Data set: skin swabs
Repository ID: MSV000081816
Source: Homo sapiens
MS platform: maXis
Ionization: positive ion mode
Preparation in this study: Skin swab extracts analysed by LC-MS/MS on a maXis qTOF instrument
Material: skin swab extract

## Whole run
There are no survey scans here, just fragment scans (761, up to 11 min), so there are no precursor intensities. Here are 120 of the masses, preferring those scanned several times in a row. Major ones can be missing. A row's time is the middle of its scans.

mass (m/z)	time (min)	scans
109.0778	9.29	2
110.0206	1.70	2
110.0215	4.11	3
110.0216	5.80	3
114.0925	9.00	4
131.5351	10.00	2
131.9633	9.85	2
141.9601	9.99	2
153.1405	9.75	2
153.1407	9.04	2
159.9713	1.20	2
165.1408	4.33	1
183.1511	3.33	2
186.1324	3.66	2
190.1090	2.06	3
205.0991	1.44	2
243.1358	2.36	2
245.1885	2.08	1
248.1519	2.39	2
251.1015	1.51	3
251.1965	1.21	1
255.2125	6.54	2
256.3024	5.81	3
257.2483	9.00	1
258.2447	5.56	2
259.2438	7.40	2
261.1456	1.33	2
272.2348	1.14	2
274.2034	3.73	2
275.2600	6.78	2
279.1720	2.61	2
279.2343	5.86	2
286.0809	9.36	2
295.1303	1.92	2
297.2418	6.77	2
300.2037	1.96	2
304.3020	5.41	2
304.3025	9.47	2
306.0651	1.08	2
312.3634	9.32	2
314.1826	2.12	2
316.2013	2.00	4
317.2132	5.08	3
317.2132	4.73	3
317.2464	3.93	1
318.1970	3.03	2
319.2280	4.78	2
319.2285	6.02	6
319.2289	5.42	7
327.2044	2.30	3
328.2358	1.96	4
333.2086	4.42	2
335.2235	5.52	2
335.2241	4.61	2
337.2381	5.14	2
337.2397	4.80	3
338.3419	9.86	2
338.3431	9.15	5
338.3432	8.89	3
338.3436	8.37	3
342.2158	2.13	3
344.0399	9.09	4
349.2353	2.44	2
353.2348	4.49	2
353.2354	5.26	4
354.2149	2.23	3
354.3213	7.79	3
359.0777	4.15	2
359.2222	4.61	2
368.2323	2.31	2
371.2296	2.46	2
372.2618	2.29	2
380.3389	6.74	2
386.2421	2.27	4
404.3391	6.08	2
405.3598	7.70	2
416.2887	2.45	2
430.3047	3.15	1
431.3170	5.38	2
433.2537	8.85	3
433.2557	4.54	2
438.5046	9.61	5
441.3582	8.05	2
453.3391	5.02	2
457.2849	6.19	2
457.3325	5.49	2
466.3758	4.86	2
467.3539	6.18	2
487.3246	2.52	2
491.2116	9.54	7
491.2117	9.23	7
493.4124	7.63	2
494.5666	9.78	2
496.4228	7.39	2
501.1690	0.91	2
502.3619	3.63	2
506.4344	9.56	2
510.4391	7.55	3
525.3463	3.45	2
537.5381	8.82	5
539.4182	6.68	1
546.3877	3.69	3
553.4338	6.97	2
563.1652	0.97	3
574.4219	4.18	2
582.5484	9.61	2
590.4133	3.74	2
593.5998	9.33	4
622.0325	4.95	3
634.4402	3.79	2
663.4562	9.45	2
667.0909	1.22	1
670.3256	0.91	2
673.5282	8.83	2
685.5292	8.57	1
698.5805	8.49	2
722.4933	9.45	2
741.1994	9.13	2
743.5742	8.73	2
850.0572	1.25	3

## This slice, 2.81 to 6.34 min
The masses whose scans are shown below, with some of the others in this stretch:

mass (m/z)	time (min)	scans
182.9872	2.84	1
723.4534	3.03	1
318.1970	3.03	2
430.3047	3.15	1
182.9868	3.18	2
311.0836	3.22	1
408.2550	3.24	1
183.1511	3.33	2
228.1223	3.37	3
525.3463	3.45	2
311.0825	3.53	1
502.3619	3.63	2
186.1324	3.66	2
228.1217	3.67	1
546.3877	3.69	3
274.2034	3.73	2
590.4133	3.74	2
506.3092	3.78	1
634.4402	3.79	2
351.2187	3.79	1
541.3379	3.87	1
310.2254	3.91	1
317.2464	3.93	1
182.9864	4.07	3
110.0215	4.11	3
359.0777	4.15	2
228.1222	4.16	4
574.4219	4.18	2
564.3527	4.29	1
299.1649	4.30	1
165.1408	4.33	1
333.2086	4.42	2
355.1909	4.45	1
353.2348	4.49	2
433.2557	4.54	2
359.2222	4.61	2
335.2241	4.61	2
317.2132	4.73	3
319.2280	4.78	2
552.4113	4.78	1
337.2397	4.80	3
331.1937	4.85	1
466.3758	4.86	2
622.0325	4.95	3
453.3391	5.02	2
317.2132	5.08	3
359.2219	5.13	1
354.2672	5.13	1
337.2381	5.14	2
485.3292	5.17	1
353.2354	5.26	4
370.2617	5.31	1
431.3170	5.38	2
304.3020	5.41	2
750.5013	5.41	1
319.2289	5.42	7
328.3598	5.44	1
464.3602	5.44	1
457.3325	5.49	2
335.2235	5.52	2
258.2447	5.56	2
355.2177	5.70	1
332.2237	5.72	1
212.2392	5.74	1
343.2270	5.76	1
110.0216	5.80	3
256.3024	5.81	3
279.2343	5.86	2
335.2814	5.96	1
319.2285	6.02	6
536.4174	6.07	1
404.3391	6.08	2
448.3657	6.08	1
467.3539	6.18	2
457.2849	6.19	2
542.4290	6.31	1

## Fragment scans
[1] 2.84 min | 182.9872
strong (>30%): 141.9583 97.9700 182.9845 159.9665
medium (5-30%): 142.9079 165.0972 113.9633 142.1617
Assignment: Reads as inorganic or metal-containing ion. Estimated probability 0.80.

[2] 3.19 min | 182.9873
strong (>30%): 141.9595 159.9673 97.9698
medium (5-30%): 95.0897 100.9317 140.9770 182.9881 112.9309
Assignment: Probably not a sample metabolite as such: iron adduct ion, FeC5H7N2O2+. Estimated probability 0.70.

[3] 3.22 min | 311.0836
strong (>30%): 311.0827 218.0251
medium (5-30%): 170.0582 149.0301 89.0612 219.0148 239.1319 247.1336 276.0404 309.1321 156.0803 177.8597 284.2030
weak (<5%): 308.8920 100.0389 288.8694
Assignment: Precursor loses C6H10O5 to 149.0301. Low-mass fragments fit 89.0612 C4H9O2+. Possible markers: 89.0612 (polyethylene glycol unit). Formula candidates: C17H15N2O2S+, score 0.19. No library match.

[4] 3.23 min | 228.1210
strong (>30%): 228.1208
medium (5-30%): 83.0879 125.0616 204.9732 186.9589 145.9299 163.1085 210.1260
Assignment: Best ion formula, uncertain: C11H18NO4+. This scan alone may not settle the call.

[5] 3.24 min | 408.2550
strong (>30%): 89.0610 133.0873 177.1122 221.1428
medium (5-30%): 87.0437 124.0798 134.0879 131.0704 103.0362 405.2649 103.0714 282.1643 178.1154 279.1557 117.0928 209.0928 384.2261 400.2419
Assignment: Low-mass fragments fit 89.0610 C4H9O2+, 87.0437 C4H7O2+. Possible markers: 89.0610 (polyethylene glycol unit). No formula scored well. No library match.

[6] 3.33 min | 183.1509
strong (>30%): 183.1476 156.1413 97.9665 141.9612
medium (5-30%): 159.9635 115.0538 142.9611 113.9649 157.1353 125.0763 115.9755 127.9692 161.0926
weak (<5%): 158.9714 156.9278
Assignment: Best ion formula, uncertain: C10H19N2O+. This scan alone may not settle the call. Some main peaks are unassigned, so the spectrum may be mixed.

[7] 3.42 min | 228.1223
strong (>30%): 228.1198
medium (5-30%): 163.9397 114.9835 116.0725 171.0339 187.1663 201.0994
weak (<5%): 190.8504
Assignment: Best ion formula, uncertain: C11H18NO4+. This scan alone may not settle the call.

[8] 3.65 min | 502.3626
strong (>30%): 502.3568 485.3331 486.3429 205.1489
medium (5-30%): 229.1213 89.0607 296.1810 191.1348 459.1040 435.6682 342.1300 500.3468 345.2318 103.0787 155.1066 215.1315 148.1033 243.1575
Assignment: Precursor loses NH3 to 485.3331. Low-mass fragments fit 89.0607 C4H9O2+. Possible markers: 89.0607 (polyethylene glycol unit). No formula scored well. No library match.

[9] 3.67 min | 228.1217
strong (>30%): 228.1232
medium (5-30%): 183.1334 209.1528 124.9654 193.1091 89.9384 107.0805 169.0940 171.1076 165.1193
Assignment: Composition C9H19NNaO4+; not identified further. Another ion of the same compound would help confirm this.

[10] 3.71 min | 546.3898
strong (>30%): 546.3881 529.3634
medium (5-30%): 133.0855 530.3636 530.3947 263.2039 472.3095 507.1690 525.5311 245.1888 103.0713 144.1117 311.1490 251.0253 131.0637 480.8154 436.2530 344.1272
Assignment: Precursor loses NH3 to 529.3634. No formula scored well. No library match.

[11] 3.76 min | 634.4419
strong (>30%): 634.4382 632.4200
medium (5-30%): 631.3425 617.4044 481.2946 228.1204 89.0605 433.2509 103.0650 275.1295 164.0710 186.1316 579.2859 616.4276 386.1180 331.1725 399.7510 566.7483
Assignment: Precursor loses H2O to 616.4276. Low-mass fragments fit 89.0605 C4H9O2+. Possible markers: 89.0605 (polyethylene glycol unit). No formula scored well. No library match.

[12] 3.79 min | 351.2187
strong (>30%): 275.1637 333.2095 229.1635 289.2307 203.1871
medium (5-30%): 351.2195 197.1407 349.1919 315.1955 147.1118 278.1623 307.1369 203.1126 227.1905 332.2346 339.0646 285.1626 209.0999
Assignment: Composition C20H31O5+; not identified further. This scan alone may not settle the call. Some main peaks are unassigned, so the spectrum may be mixed.

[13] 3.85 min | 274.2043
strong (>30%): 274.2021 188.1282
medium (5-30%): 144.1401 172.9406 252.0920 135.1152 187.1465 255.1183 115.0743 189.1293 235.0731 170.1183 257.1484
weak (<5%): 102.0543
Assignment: Best ion formula, uncertain: C14H28NO4+. This scan alone may not settle the call. Estimated probability 0.72.
Peak assignments:
  274.2021 = precursor
  188.1282 = C9H18NO3+ (C5H10O lost)
  170.1183 = C9H16NO2+
  135.1152 = C10H15+
  115.0743 = C6H11O2+
  102.0543 = C4H8NO2+

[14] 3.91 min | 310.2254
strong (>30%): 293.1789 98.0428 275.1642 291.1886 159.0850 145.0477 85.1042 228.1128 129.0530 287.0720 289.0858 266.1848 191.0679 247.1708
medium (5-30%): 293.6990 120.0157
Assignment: Best ion formula, uncertain: C14H32NO6+. This scan alone may not settle the call. Some main peaks are unassigned, so the spectrum may be mixed.

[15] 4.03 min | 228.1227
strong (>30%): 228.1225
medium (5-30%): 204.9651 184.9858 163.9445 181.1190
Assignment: Best ion formula, uncertain: C9H19NNaO4+. Another ion of the same compound would help confirm this.

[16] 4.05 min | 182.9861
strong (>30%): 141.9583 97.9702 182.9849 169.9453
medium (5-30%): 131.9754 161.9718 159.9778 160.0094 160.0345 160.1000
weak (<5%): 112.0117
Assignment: Reads as inorganic or metal-containing ion. This scan alone may not settle the call. Estimated probability 0.64.

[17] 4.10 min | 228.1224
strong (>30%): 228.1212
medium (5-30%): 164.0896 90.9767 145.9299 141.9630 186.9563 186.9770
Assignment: Composition C9H19NNaO4+; not identified further. Another ion of the same compound would help confirm this.

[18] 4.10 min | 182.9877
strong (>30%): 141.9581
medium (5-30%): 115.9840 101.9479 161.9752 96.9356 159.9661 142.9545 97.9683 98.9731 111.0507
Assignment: Reads as inorganic or metal-containing ion. This scan alone may not settle the call. Estimated probability 0.78.

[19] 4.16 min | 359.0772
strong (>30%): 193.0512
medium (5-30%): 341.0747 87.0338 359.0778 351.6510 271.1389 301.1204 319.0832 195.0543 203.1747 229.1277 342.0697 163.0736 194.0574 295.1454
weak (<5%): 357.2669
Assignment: Likely formula C18H14O8 ([M+H]+, ion C18H15O8+). This scan alone may not settle the call. Estimated probability 0.75.
Peak assignments:
  359.0778 = precursor
  193.0512 = C10H9O4+
  163.0736 = C10H11O2+
Possible structures for C18H14O8 [M+H]+ (probability):
  O=C(OCCOC(=O)c1ccc2c(c1)OCO2)c1ccc2c(c1)OCO2 (11%)
  O=C(O)c1ccccc1C(=O)OCCOC(=O)c1ccccc1C(=O)O (9%)
  4-[2-(4-carboxybenzoyl)oxyethoxycarbonyl]benzoic acid, O=C(O)c1ccc(C(=O)OCCOC(=O)c2ccc(C(=O)O)cc2)cc1 (8%)
  3-[2-(3-carboxybenzoyl)oxyethoxycarbonyl]benzoic acid, O=C(O)c1cccc(C(=O)OCCOC(=O)c2cccc(C(=O)O)c2)c1 (4%)
  none of these (68%)

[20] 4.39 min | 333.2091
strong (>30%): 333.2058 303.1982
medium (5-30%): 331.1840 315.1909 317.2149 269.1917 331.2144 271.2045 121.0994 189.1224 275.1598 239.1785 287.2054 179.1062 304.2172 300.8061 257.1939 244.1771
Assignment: Composition C20H29O4+; not identified further. This scan alone may not settle the call.

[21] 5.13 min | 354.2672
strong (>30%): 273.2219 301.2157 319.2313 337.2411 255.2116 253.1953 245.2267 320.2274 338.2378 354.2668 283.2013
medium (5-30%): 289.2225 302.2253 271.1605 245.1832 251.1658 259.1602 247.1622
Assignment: Best ion formula, uncertain: C20H36NO4+. This scan alone may not settle the call.

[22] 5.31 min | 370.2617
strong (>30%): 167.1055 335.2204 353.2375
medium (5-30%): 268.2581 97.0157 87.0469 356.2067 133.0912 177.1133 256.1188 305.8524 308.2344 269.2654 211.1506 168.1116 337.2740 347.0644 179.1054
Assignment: Best ion formula, uncertain: C20H36NO5+. This scan alone may not settle the call. Estimated probability 0.84.
Peak assignments:
  335.2204 = C20H31O4+ (H2O + NH3 lost)
  256.1188 = C12H18NO5+
  179.1054 = C11H15O2+
  167.1055 = C10H15O2+

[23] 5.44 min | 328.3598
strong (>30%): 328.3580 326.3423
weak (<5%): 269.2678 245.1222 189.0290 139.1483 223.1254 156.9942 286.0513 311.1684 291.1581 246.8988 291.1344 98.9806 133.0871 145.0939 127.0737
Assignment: Formula candidates: C21H46NO+, score 0.20. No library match.

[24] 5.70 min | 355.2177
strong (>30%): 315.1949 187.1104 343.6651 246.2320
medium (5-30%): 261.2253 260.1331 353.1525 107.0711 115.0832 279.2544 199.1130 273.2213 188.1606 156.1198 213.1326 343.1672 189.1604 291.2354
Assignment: Best ion formula, uncertain: C16H35O6S+. This scan alone may not settle the call. Some main peaks are unassigned, so the spectrum may be mixed.

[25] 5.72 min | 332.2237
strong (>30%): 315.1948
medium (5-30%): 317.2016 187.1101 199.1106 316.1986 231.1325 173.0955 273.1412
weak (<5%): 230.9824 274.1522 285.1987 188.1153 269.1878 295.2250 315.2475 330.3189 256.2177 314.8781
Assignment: Best ion formula, uncertain: C20H30NO3+. This scan alone may not settle the call. Estimated probability 0.81.
Peak assignments:
  315.1948 = C20H27O3+ (NH3 lost)
  269.1878 = C19H25O+ (CH5NO2 lost)
  199.1106 = C14H15O+
  187.1101 = C13H15O+
  173.0955 = C12H13O+

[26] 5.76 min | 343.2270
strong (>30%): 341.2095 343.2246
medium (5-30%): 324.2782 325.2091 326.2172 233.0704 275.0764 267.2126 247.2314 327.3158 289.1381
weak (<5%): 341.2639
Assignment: Best ion formula, uncertain: C20H32NaO3+. Another ion of the same compound would help confirm this.

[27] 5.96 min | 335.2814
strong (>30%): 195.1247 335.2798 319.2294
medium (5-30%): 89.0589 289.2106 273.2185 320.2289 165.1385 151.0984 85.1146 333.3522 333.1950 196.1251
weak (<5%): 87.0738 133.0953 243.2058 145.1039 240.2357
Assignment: Likely formula C18H38O5 ([M+H]+, ion C18H39O5+). Estimated probability 0.82. Class: Organooxygen compounds. This scan alone may not settle the call.
Peak assignments:
  335.2798 = precursor
  195.1247 = C8H19O5+
Possible structures for C18H38O5 [M+H]+ (probability):
  2-[2-[2-(2-decoxyethoxy)ethoxy]ethoxy]ethanol, CCCCCCCCCCOCCOCCOCCOCCO (44%)
  2-[2-[2-[2-(3-methylnonoxy)ethoxy]ethoxy]ethoxy]ethanol, CCCCCCC(C)CCOCCOCCOCCOCCO (5%)
  2-[2-[2-[2-(2-methylnonoxy)ethoxy]ethoxy]ethoxy]ethanol, CCCCCCCC(C)COCCOCCOCCOCCO (3%)
  none of these (48%)

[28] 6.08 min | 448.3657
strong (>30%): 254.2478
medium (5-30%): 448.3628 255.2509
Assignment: Formula candidates: C24H50NO6+, score 0.11. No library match.

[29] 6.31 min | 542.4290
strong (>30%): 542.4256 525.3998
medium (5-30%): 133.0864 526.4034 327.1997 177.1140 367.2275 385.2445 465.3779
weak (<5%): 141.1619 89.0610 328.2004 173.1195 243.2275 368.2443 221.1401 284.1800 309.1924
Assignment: Precursor loses NH3 to 525.3998. Low-mass fragments fit 141.1619 C10H21+, 89.0610 C4H9O2+. No formula scored well. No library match.

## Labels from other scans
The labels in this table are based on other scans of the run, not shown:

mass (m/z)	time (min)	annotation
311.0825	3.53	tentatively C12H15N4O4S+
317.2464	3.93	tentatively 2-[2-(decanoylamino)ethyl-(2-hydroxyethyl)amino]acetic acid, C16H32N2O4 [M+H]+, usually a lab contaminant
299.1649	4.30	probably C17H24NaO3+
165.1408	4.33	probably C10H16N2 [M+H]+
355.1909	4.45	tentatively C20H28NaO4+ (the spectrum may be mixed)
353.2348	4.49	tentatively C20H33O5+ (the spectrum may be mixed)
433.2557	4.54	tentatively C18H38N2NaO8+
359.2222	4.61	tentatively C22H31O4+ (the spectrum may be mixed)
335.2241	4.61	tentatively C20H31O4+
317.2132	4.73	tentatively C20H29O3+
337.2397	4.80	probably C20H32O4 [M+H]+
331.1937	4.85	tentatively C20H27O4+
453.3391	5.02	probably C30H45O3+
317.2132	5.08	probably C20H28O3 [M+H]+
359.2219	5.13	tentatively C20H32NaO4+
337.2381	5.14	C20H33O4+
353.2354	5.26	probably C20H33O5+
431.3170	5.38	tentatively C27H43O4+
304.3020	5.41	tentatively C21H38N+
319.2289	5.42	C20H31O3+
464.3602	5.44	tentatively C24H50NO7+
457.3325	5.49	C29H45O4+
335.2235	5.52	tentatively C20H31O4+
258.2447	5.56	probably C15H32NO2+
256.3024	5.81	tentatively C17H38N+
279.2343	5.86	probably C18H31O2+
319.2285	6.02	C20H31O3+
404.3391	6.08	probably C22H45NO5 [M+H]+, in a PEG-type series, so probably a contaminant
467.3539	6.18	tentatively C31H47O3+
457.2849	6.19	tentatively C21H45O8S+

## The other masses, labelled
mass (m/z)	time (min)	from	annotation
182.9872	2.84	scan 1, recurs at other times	probably an inorganic or metal-containing ion (perhaps background, or a peak's tail)
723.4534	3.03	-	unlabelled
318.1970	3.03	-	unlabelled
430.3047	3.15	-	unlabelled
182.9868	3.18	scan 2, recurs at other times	probably an iron adduct ion (perhaps background, or a peak's tail)
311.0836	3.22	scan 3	unlabelled
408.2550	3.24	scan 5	unlabelled
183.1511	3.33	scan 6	tentatively C10H19N2O+ (the spectrum may be mixed)
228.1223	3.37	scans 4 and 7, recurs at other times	tentatively C11H18NO4+ (perhaps background, or a peak's tail)
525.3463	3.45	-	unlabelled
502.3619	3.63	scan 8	unlabelled
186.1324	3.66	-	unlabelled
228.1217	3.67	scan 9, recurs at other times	probably C9H19NNaO4+ (perhaps background, or a peak's tail)
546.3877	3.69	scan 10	unlabelled
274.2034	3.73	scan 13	tentatively C14H28NO4+
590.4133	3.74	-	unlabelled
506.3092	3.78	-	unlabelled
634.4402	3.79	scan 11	unlabelled
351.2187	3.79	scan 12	probably C20H31O5+ (the spectrum may be mixed)
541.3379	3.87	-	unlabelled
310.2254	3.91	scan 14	tentatively C14H32NO6+ (the spectrum may be mixed)
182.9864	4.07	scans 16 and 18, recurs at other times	probably an inorganic or metal-containing ion (perhaps background, or a peak's tail)
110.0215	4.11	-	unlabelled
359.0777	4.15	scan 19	probably C18H14O8 [M+H]+
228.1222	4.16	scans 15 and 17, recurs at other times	tentatively C9H19NNaO4+ (perhaps background, or a peak's tail)
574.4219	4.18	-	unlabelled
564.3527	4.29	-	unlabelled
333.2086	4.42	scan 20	probably C20H29O4+
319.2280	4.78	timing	probably [M+H-H2O]+ of the molecule that gives 337.2397 (C20H32O4)
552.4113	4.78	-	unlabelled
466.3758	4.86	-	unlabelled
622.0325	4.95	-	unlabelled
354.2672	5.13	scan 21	tentatively C20H36NO4+
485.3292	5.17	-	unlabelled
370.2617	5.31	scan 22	tentatively C20H36NO5+
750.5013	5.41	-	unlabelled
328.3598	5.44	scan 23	unlabelled
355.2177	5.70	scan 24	tentatively C16H35O6S+ (the spectrum may be mixed)
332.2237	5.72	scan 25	tentatively C20H30NO3+
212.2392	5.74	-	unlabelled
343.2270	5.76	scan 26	tentatively C20H32NaO3+
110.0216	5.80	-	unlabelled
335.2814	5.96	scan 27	probably C18H38O5 [M+H]+
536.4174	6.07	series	likely an ethoxylated polymer, one of a series with steps of C2H4O
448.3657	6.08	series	likely an ethoxylated polymer, one of a series with steps of C2H4O
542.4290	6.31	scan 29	unlabelled

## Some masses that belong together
- At 4.80 min, 2 masses probably come from one molecule, C20H32O4: 337.2397 [M+H]+ and 319.2280 [M+H-H2O]+.